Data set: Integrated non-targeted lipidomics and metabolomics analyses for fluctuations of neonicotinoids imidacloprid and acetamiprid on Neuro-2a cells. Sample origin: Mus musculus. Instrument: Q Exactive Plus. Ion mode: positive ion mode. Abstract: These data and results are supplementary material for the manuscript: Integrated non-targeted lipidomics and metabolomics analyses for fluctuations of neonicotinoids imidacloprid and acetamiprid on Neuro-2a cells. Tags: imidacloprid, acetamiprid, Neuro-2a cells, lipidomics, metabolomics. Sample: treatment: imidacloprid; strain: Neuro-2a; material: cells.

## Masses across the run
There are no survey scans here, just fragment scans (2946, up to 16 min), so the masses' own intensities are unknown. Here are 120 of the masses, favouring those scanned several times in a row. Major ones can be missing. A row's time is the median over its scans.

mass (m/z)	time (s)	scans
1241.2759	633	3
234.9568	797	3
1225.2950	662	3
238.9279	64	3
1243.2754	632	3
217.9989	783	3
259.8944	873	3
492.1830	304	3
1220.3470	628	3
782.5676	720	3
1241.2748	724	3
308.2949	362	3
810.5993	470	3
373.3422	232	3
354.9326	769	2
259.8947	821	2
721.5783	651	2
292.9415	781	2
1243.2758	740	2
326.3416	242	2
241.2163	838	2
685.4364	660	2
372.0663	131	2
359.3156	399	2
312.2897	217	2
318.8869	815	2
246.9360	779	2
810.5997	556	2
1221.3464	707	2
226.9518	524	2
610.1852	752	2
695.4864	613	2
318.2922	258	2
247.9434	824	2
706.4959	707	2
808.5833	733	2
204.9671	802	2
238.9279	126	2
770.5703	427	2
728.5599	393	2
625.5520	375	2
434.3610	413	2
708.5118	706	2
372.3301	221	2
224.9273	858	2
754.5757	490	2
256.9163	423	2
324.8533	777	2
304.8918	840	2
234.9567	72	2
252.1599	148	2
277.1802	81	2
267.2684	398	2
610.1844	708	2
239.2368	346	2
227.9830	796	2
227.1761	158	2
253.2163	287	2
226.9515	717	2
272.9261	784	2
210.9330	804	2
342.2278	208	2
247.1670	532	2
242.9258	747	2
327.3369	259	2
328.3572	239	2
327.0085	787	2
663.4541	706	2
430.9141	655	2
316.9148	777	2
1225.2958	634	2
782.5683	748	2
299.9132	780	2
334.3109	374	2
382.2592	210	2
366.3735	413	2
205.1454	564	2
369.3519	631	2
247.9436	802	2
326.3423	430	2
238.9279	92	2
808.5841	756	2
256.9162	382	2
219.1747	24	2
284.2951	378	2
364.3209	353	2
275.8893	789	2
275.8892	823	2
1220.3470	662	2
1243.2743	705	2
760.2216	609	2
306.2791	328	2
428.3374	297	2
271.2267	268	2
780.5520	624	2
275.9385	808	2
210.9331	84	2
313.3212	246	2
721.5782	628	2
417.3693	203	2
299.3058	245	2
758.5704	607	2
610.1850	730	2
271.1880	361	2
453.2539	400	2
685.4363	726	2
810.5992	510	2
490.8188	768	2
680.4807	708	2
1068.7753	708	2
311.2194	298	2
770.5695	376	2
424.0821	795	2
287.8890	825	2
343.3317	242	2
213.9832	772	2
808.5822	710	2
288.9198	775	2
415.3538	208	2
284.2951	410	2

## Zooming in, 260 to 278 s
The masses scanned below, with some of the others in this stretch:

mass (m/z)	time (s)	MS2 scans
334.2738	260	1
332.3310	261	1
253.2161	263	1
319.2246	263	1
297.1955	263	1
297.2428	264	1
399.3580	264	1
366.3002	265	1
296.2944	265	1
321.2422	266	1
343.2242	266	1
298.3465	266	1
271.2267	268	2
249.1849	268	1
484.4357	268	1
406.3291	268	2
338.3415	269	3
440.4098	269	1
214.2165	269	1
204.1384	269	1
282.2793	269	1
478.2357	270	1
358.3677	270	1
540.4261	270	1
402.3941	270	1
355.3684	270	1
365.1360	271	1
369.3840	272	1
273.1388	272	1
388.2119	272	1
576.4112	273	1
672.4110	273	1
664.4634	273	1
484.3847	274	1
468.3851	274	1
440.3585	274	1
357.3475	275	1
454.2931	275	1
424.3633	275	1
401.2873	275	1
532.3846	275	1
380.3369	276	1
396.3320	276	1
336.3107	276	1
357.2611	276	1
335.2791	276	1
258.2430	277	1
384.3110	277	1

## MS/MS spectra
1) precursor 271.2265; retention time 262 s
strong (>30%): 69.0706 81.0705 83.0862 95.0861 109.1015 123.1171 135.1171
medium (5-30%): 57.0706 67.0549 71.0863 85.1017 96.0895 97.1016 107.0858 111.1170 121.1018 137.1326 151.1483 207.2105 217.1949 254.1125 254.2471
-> Ion C16H31O3+, likely [M+H]+ of C16H30O3; structure open. Estimated probability 0.82.
Peaks: m/z 57.0706 C4H9+; m/z 67.0549 C5H7+; m/z 69.0706 C5H9+; m/z 71.0863 C5H11+; m/z 81.0705 C6H9+; m/z 83.0862 C6H11+; m/z 85.1017 C6H13+; m/z 95.0861 C7H11+; m/z 97.1016 C7H13+; m/z 107.0858 C8H11+; m/z 109.1015 C8H13+; m/z 111.1170 C8H15+; m/z 121.1018 C9H13+; m/z 123.1171 C9H15+; m/z 135.1171 C10H15+; m/z 137.1326 C10H17+; m/z 151.1483 C11H19+; m/z 207.2105 C15H27+ loss of CH2O2 + H2O; m/z 217.1949 C16H25+ loss of 3 H2O

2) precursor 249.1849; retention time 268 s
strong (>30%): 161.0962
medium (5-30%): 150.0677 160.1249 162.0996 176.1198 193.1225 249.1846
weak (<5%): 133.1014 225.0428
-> Composition C16H25O2+; not identified further. Estimated probability 0.96.
Peaks: m/z 133.1014 C10H13+; m/z 150.0677 C9H10O2+•; m/z 161.0962 C11H13O+ loss of C5H12O; m/z 193.1225 C12H17O2+ loss of C4H8; m/z 249.1846 precursor

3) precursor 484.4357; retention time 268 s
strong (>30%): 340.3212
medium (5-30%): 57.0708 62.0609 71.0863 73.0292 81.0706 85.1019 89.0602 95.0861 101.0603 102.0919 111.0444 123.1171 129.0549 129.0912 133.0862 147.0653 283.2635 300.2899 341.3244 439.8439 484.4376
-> Ion formula probably C29H58NO4+. Estimated probability 0.59.
Peaks: m/z 57.0708 C4H9+; m/z 62.0609 C2H8NO+; m/z 71.0863 C5H11+; m/z 73.0292 C3H5O2+; m/z 81.0706 C6H9+; m/z 85.1019 C6H13+; m/z 95.0861 C7H11+; m/z 101.0603 C5H9O2+; m/z 102.0919 C5H12NO+; m/z 111.0444 C6H7O2+; m/z 123.1171 C9H15+; m/z 129.0549 C6H9O3+; m/z 129.0912 C7H13O2+; m/z 147.0653 C6H11O4+; m/z 283.2635 C18H35O2+; m/z 300.2899 C18H38NO2+; m/z 340.3212 C21H42NO2+; m/z 484.4376 precursor

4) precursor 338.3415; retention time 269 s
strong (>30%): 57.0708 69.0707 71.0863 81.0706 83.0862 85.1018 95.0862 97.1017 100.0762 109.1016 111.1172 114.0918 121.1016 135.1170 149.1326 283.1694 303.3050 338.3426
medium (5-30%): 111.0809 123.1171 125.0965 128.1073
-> Composition C22H44NO+; not identified further. Estimated probability 1.00.
Peaks: m/z 57.0708 C4H9+; m/z 69.0707 C5H9+; m/z 71.0863 C5H11+; m/z 81.0706 C6H9+; m/z 83.0862 C6H11+; m/z 85.1018 C6H13+; m/z 95.0862 C7H11+; m/z 97.1017 C7H13+; m/z 100.0762 C5H10NO+; m/z 109.1016 C8H13+; m/z 111.0809 C7H11O+; m/z 111.1172 C8H15+; m/z 114.0918 C6H12NO+; m/z 121.1016 C9H13+; m/z 123.1171 C9H15+; m/z 125.0965 C8H13O+; m/z 128.1073 C7H14NO+; m/z 135.1170 C10H15+; m/z 149.1326 C11H17+; m/z 303.3050 C22H39+ loss of H2O + NH3; m/z 338.3426 precursor

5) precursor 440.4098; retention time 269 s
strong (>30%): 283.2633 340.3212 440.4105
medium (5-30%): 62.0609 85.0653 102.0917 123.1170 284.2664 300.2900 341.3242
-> Ion C27H54NO3+, likely [M+H]+ of C27H53NO3; structure open. Estimated probability 0.96.
Possible structures for C27H53NO3 [M+H]+ (probability): CCCCCCCCCCCCCCCC(=O)OCCN1C(C)(C)CC(O)CC1(C)C (in silico), p=0.20; not listed, p=0.80
Peaks: m/z 62.0609 C2H8NO+; m/z 85.0653 C5H9O+; m/z 102.0917 C5H12NO+; m/z 123.1170 C9H15+; m/z 283.2633 C18H35O2+; m/z 300.2900 C18H38NO2+; m/z 340.3212 C21H42NO2+; m/z 440.4105 precursor

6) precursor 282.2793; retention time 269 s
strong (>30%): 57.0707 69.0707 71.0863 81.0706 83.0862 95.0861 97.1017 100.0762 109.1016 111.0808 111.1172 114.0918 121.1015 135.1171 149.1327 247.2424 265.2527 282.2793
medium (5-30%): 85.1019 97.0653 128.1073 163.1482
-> Composition C18H36NO+; not identified further. Estimated probability 1.00.
Peaks: m/z 57.0707 C4H9+; m/z 69.0707 C5H9+; m/z 71.0863 C5H11+; m/z 81.0706 C6H9+; m/z 83.0862 C6H11+; m/z 85.1019 C6H13+; m/z 95.0861 C7H11+; m/z 97.0653 C6H9O+; m/z 97.1017 C7H13+; m/z 100.0762 C5H10NO+; m/z 109.1016 C8H13+; m/z 111.0808 C7H11O+; m/z 111.1172 C8H15+; m/z 114.0918 C6H12NO+; m/z 121.1015 C9H13+; m/z 128.1073 C7H14NO+; m/z 135.1171 C10H15+; m/z 149.1327 C11H17+; m/z 247.2424 C18H31+ loss of H2O + NH3; m/z 265.2527 C18H33O+ loss of NH3; m/z 282.2793 precursor

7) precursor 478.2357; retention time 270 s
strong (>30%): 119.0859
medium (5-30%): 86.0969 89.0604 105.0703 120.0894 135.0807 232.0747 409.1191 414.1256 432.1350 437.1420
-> Small ions: 135.0807 C9H11O+, 119.0859 C9H11+, 105.0703 C8H9+, 89.0604 C4H9O2+, 86.0969 C5H12N+.

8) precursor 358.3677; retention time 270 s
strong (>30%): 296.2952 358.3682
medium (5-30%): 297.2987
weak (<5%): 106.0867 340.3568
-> Composition C22H48NO2+; not identified further. Estimated probability 0.92.
Peaks: m/z 296.2952 C19H38NO+; m/z 358.3682 precursor

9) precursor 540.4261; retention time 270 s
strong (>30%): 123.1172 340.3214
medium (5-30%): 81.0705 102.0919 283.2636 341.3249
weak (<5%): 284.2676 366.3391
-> Composition C31H58NO6+; not identified further. Estimated probability 0.96. Likely class: Fatty Acyls.
Peaks: m/z 81.0705 C6H9+; m/z 102.0919 C5H12NO+; m/z 123.1172 C9H15+; m/z 283.2636 C18H35O2+; m/z 340.3214 C21H42NO2+; m/z 366.3391 C23H44NO2+

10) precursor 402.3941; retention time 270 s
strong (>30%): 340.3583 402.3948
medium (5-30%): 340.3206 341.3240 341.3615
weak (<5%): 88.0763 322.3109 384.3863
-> Ion formula probably C24H52NO3+. Estimated probability 0.60.
Possible structures for C24H51NO3 [M+H]+ (probability): 2-[2-(2-hydroxyethoxy)ethyl-octadecylamino]ethanol, CCCCCCCCCCCCCCCCCCN(CCO)CCOCCO, p=0.15; not listed, p=0.85
Peaks: m/z 88.0763 C4H10NO+; m/z 322.3109 C21H40NO+; m/z 340.3583 C22H46NO+ loss of C2H6O2; m/z 384.3863 C24H50NO2+ loss of H2O; m/z 402.3948 precursor

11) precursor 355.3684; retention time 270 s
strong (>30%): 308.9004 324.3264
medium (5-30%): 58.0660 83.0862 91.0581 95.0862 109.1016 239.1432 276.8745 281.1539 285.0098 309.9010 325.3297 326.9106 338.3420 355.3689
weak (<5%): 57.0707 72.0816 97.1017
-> Ion C22H47N2O+, likely [M+H]+ of C22H46N2O; structure open. Estimated probability 0.95.
Possible structures for C22H46N2O [M+H]+ (probability): N-[3-(methylamino)propyl]octadecanamide, CCCCCCCCCCCCCCCCCC(=O)NCCCNC, p=0.18; not listed, p=0.82
Peaks: m/z 57.0707 C4H9+; m/z 58.0660 C3H8N+; m/z 72.0816 C4H10N+; m/z 83.0862 C6H11+; m/z 95.0862 C7H11+; m/z 97.1017 C7H13+; m/z 109.1016 C8H13+; m/z 324.3264 C21H42NO+ loss of CH5N; m/z 338.3420 C22H44NO+ loss of NH3; m/z 355.3689 precursor

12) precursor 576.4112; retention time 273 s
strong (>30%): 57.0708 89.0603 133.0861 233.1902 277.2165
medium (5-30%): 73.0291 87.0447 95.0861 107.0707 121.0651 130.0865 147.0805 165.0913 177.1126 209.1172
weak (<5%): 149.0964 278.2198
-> Composition C30H58NO9+; not identified further. Estimated probability 1.00.
Peaks: m/z 57.0708 C4H9+; m/z 73.0291 C3H5O2+; m/z 87.0447 C4H7O2+; m/z 89.0603 C4H9O2+; m/z 95.0861 C7H11+; m/z 107.0707 C4H11O3+; m/z 121.0651 C8H9O+; m/z 133.0861 C6H13O3+; m/z 147.0805 C10H11O+; m/z 149.0964 C10H13O+; m/z 165.0913 C10H13O2+; m/z 177.1126 C8H17O4+; m/z 209.1172 C12H17O3+; m/z 233.1902 C16H25O+; m/z 277.2165 C18H29O2+

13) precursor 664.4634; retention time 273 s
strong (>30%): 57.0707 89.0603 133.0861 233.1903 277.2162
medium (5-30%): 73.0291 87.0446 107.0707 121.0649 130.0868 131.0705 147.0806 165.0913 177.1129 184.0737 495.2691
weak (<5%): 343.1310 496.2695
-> Composition C34H66NO11+; not identified further. Estimated probability 1.00.
Peaks: m/z 57.0707 C4H9+; m/z 73.0291 C3H5O2+; m/z 87.0446 C4H7O2+; m/z 89.0603 C4H9O2+; m/z 107.0707 C4H11O3+; m/z 121.0649 C8H9O+; m/z 131.0705 C6H11O3+; m/z 133.0861 C6H13O3+; m/z 147.0806 C10H11O+; m/z 165.0913 C10H13O2+; m/z 177.1129 C8H17O4+; m/z 233.1903 C16H25O+; m/z 277.2162 C18H29O2+

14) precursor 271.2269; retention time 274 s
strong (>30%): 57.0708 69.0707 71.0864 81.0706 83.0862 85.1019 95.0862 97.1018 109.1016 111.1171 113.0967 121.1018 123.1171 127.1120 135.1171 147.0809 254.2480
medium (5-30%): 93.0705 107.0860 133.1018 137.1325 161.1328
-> Ion C16H31O3+, likely [M+H]+ of C16H30O3; structure open. Estimated probability 0.91.
Peaks: m/z 57.0708 C4H9+; m/z 69.0707 C5H9+; m/z 71.0864 C5H11+; m/z 81.0706 C6H9+; m/z 83.0862 C6H11+; m/z 85.1019 C6H13+; m/z 93.0705 C7H9+; m/z 95.0862 C7H11+; m/z 97.1018 C7H13+; m/z 107.0860 C8H11+; m/z 109.1016 C8H13+; m/z 111.1171 C8H15+; m/z 113.0967 C7H13O+; m/z 121.1018 C9H13+; m/z 123.1171 C9H15+; m/z 127.1120 C8H15O+; m/z 133.1018 C10H13+; m/z 135.1171 C10H15+; m/z 137.1325 C10H17+

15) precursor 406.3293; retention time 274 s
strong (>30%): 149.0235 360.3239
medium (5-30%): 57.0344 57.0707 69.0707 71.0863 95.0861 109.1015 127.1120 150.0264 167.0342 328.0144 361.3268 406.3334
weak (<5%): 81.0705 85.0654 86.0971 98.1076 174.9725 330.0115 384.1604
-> Composition C23H45NNaO3+; not identified further. Another ion of the same compound would help confirm this. Estimated probability 0.94.
Peaks: m/z 57.0344 C3H5O+; m/z 57.0707 C4H9+; m/z 69.0707 C5H9+; m/z 71.0863 C5H11+; m/z 81.0705 C6H9+; m/z 85.0654 C5H9O+; m/z 86.0971 C5H12N+; m/z 95.0861 C7H11+; m/z 109.1015 C8H13+; m/z 127.1120 C8H15O+; m/z 360.3239 C22H43NNaO+ loss of CH2O2; m/z 406.3334 precursor

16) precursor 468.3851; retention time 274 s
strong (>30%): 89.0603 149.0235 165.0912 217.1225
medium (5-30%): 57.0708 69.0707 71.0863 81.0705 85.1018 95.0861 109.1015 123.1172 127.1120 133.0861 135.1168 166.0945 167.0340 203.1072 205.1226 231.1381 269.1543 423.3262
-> Small ions: 135.1168 C10H15+, 133.0861 C6H13O3+, 127.1120 C8H15O+, 123.1172 C9H15+, 109.1015 C8H13+, 95.0861 C7H11+, 89.0603 C4H9O2+, 85.1018 C6H13+, 81.0705 C6H9+, 71.0863 C5H11+, 69.0707 C5H9+. Possible markers: 133.0861 (polyethylene glycol unit), 89.0603 (polyethylene glycol unit).

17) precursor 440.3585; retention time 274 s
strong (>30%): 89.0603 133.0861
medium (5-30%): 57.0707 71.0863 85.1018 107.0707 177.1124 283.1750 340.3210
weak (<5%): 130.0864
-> Tentatively CCCCCCCCCCOCCOCCOCCOCCOCCOCCO or a related isomer (C22H46O7, [M+NH4]+). Estimated probability 0.62. Likely class: Organooxygen compounds.
Peaks: m/z 57.0707 C4H9+; m/z 71.0863 C5H11+; m/z 85.1018 C6H13+; m/z 89.0603 C4H9O2+; m/z 107.0707 C4H11O3+; m/z 133.0861 C6H13O3+; m/z 177.1124 C8H17O4+; m/z 283.1750 C12H27O7+; m/z 340.3210 C21H42NO2+

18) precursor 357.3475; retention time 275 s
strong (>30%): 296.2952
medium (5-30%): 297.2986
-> Tentatively 3-(hexadecanoylamino)-N,N-dimethylpropan-1-amine oxide, CCCCCCCCCCCCCCCC(=O)NCCC[N+](C)(C)[O-] or a related isomer (C21H44N2O2, [M+H]+). Estimated probability 0.63.
Peaks: m/z 296.2952 C19H38NO+ loss of C2H7NO

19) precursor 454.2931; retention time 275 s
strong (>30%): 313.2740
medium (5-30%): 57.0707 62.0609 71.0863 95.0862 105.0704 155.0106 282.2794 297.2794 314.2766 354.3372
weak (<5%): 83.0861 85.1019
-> Fragments are those of a lysophosphatidylethanolamine. Mass fits LPE 16:0, C21H44NO7P, as [M+H]+. The spectrum gives chain length, not branching or attachment site.
Peaks: m/z 57.0707 C4H9+; m/z 62.0609 C2H8NO+; m/z 71.0863 C5H11+; m/z 83.0861 C6H11+; m/z 85.1019 C6H13+; m/z 95.0862 C7H11+; m/z 105.0704 C8H9+; m/z 155.0106 C3H8O5P+; m/z 282.2794 C18H36NO+; m/z 297.2794 C19H37O2+; m/z 313.2740 C19H37O3+

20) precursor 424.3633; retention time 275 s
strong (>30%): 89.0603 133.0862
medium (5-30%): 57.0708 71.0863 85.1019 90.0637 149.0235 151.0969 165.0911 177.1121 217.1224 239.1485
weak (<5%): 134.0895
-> Likely Laureth-5, CCCCCCCCCCCCOCCOCCOCCOCCOCCO or a close isomer (C22H46O6, [M+NH4]+). Estimated probability 0.78.
Possible structures for C22H46O6 [M+NH4]+ (probability): Laureth-5, CCCCCCCCCCCCOCCOCCOCCOCCOCCO, p=0.24; CCCCCCCCCCC(C)OCCOCCOCCOCCOCCO, p=0.16; CCCCCCCCCC(CC)OCCOCCOCCOCCOCCO, p=0.05; CCCCCCCC(CCCC)OCCOCCOCCOCCOCCO, p=0.04; not listed, p=0.51
Peaks: m/z 57.0708 C4H9+; m/z 71.0863 C5H11+; m/z 85.1019 C6H13+; m/z 151.0969 C6H15O4+; m/z 165.0911 C10H13O2+

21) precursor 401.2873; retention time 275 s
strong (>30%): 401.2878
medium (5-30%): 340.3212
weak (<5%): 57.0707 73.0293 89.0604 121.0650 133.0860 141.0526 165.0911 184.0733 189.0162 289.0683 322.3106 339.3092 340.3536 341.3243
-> Composition C20H42NaO6+; not identified further. Another ion of the same compound would help confirm this.

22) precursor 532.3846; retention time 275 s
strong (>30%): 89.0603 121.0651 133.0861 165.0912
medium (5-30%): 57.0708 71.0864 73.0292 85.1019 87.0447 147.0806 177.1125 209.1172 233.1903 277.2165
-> Likely CC(C)(C)CC(C)(C)c1ccc(OCCOCCOCCOCCOCCOCCOCCO)cc1 (C28H50O8, [M+NH4]+). Estimated probability 0.78.
Possible structures for C28H50O8 [M+NH4]+ (probability): CC(C)(C)CC(C)(C)c1ccc(OCCOCCOCCOCCOCCOCCOCCO)cc1, p=0.78; not listed, p=0.22
Peaks: m/z 57.0708 C4H9+ from *C(C)(C)C; m/z 71.0864 C5H11+ from *CC(C)(C)C; m/z 73.0292 C3H5O2+; m/z 85.1019 C6H13+; m/z 87.0447 C4H7O2+; m/z 121.0651 C8H9O+; m/z 147.0806 C10H11O+; m/z 165.0912 C10H13O2+; m/z 209.1172 C12H17O3+; m/z 233.1903 C16H25O+ from *CCOc1ccc(C(C)(C)CC(C)(C)C)cc1; m/z 277.2165 C18H29O2+ from *CCOCCOc1ccc(C(C)(C)CC(C)(C)C)cc1

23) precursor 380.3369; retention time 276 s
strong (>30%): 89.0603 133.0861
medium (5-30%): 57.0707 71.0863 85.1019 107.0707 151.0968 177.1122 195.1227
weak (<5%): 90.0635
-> Likely 3,6,9,12-Tetraoxatetracosan-1-ol, CCCCCCCCCCCCOCCOCCOCCOCCO or a close isomer (C20H42O5, [M+NH4]+). Estimated probability 0.80.
Peaks: m/z 57.0707 C4H9+; m/z 71.0863 C5H11+; m/z 85.1019 C6H13+; m/z 107.0707 C4H11O3+; m/z 151.0968 C6H15O4+; m/z 195.1227 C8H19O5+

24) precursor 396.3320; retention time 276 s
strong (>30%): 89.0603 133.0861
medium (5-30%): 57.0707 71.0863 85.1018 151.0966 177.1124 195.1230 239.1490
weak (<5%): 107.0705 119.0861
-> Tentatively 2-[2-[2-[2-(2-decoxyethoxy)ethoxy]ethoxy]ethoxy]ethanol, CCCCCCCCCCOCCOCCOCCOCCOCCO or a related isomer (C20H42O6, [M+NH4]+). Estimated probability 0.51. Likely class: Organooxygen compounds.
Peaks: m/z 57.0707 C4H9+; m/z 71.0863 C5H11+; m/z 85.1018 C6H13+; m/z 89.0603 C4H9O2+; m/z 107.0705 C4H11O3+; m/z 119.0861 C9H11+; m/z 133.0861 C6H13O3+; m/z 151.0966 C6H15O4+; m/z 177.1124 C8H17O4+; m/z 195.1230 C8H19O5+; m/z 239.1490 C10H23O6+

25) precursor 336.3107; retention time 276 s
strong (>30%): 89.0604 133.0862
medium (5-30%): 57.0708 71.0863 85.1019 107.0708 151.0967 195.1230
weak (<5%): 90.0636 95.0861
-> Likely Triethylene Glycol Monododecyl Ether, CCCCCCCCCCCCOCCOCCOCCO or a close isomer (C18H38O4, [M+NH4]+). Estimated probability 0.76.
Peaks: m/z 57.0708 C4H9+; m/z 71.0863 C5H11+; m/z 85.1019 C6H13+; m/z 95.0861 C7H11+; m/z 107.0708 C4H11O3+; m/z 151.0967 C6H15O4+

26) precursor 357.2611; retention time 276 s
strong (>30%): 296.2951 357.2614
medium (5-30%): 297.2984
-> Composition C18H38NaO5+; not identified further. Another ion of the same compound would help confirm this. Some main peaks are unassigned, so the spectrum may be mixed.

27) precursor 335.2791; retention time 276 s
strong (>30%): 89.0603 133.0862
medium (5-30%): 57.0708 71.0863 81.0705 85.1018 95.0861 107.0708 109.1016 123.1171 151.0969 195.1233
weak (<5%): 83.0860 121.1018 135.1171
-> Tentatively 2-[2-[2-(2-decoxyethoxy)ethoxy]ethoxy]ethanol, CCCCCCCCCCOCCOCCOCCOCCO or a related isomer (C18H38O5, [M+H]+). Estimated probability 0.67.
Peaks: m/z 57.0708 C4H9+; m/z 71.0863 C5H11+; m/z 81.0705 C6H9+; m/z 83.0860 C6H11+; m/z 85.1018 C6H13+; m/z 95.0861 C7H11+; m/z 107.0708 C4H11O3+; m/z 109.1016 C8H13+; m/z 121.1018 C9H13+; m/z 123.1171 C9H15+; m/z 135.1171 C10H15+; m/z 151.0969 C6H15O4+; m/z 195.1233 C8H19O5+

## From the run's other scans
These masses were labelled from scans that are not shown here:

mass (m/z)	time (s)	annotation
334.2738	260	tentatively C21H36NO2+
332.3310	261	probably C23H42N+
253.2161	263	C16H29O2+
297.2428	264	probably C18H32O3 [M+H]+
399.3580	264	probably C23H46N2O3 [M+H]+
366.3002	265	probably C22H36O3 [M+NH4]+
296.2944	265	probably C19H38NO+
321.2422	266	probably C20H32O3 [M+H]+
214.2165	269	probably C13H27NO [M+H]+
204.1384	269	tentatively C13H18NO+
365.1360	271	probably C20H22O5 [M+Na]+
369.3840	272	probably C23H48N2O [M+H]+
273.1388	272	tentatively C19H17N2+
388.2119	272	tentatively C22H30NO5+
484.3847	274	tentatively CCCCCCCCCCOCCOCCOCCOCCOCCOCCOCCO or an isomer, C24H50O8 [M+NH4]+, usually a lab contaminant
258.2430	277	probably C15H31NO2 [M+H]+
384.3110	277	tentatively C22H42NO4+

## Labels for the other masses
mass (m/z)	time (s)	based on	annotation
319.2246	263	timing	probably [M+Na]+ of the molecule that gives 297.2428 (C18H32O3)
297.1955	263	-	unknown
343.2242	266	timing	probably [M+Na]+ of the molecule that gives 321.2422 (C20H32O3)
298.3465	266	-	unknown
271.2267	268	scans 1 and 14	probably C16H30O3 [M+H]+
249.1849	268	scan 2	C16H25O2+
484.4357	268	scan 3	tentatively C29H58NO4+
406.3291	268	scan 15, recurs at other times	probably C23H45NNaO3+ (perhaps background, or a peak's tail)
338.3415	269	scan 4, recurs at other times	C22H44NO+ (perhaps background, or a peak's tail)
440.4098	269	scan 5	probably C27H53NO3 [M+H]+
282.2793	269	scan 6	C18H36NO+
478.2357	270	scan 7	unknown
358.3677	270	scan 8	C22H48NO2+
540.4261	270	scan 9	C31H58NO6+
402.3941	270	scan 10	tentatively C24H52NO3+
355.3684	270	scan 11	probably C22H46N2O [M+H]+
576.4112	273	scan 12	C30H58NO9+
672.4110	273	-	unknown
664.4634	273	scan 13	C34H66NO11+
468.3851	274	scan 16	unknown
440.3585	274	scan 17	tentatively CCCCCCCCCCOCCOCCOCCOCCOCCOCCO or an isomer, C22H46O7 [M+NH4]+, usually a lab contaminant
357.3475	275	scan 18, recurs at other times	tentatively 3-(hexadecanoylamino)-N,N-dimethylpropan-1-amine oxide or an isomer, C21H44N2O2 [M+H]+, usually a lab contaminant (perhaps background, or a peak's tail)
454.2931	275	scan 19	LPE 16:0, C21H44NO7P [M+H]+
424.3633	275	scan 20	likely Laureth-5 or an isomer, C22H46O6 [M+NH4]+, usually a lab contaminant
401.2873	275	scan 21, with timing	probably [M+Na]+ of the molecule that gives 396.3320 (C20H42O6), usually a lab contaminant
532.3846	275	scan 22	likely CC(C)(C)CC(C)(C)c1ccc(OCCOCCOCCOCCOCCOCCOCCO)cc1, C28H50O8 [M+NH4]+, usually a lab contaminant
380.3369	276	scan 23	likely 3,6,9,12-Tetraoxatetracosan-1-ol or an isomer, C20H42O5 [M+NH4]+, usually a lab contaminant
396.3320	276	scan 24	tentatively 2-[2-[2-[2-(2-decoxyethoxy)ethoxy]ethoxy]ethoxy]ethanol or an isomer, C20H42O6 [M+NH4]+, usually a lab contaminant
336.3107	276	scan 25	likely Triethylene Glycol Monododecyl Ether or an isomer, C18H38O4 [M+NH4]+, usually a lab contaminant
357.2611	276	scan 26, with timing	probably [M+Na]+ of the molecule that gives 335.2791 (C18H38O5), usually a lab contaminant
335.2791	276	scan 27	tentatively 2-[2-[2-(2-decoxyethoxy)ethoxy]ethoxy]ethanol or an isomer, C18H38O5 [M+H]+, usually a lab contaminant

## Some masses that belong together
- At 264 s, 2 masses probably come from one molecule, C18H32O3: 297.2428 [M+H]+ and 319.2246 [M+Na]+.
- At 266 s, 2 masses probably come from one molecule, C20H32O3: 321.2422 [M+H]+ and 343.2242 [M+Na]+.
- At 276 s, 2 masses probably come from one molecule, tentatively 2-[2-[2-[2-(2-decoxyethoxy)ethoxy]ethoxy]ethoxy]ethanol or an isomer (C20H42O6), usually a lab contaminant: 396.3320 [M+NH4]+ and 401.2873 [M+Na]+.
- At 276 s, 2 masses probably come from one molecule, tentatively 2-[2-[2-(2-decoxyethoxy)ethoxy]ethoxy]ethanol or an isomer (C18H38O5), usually a lab contaminant: 335.2791 [M+H]+ and 357.2611 [M+Na]+.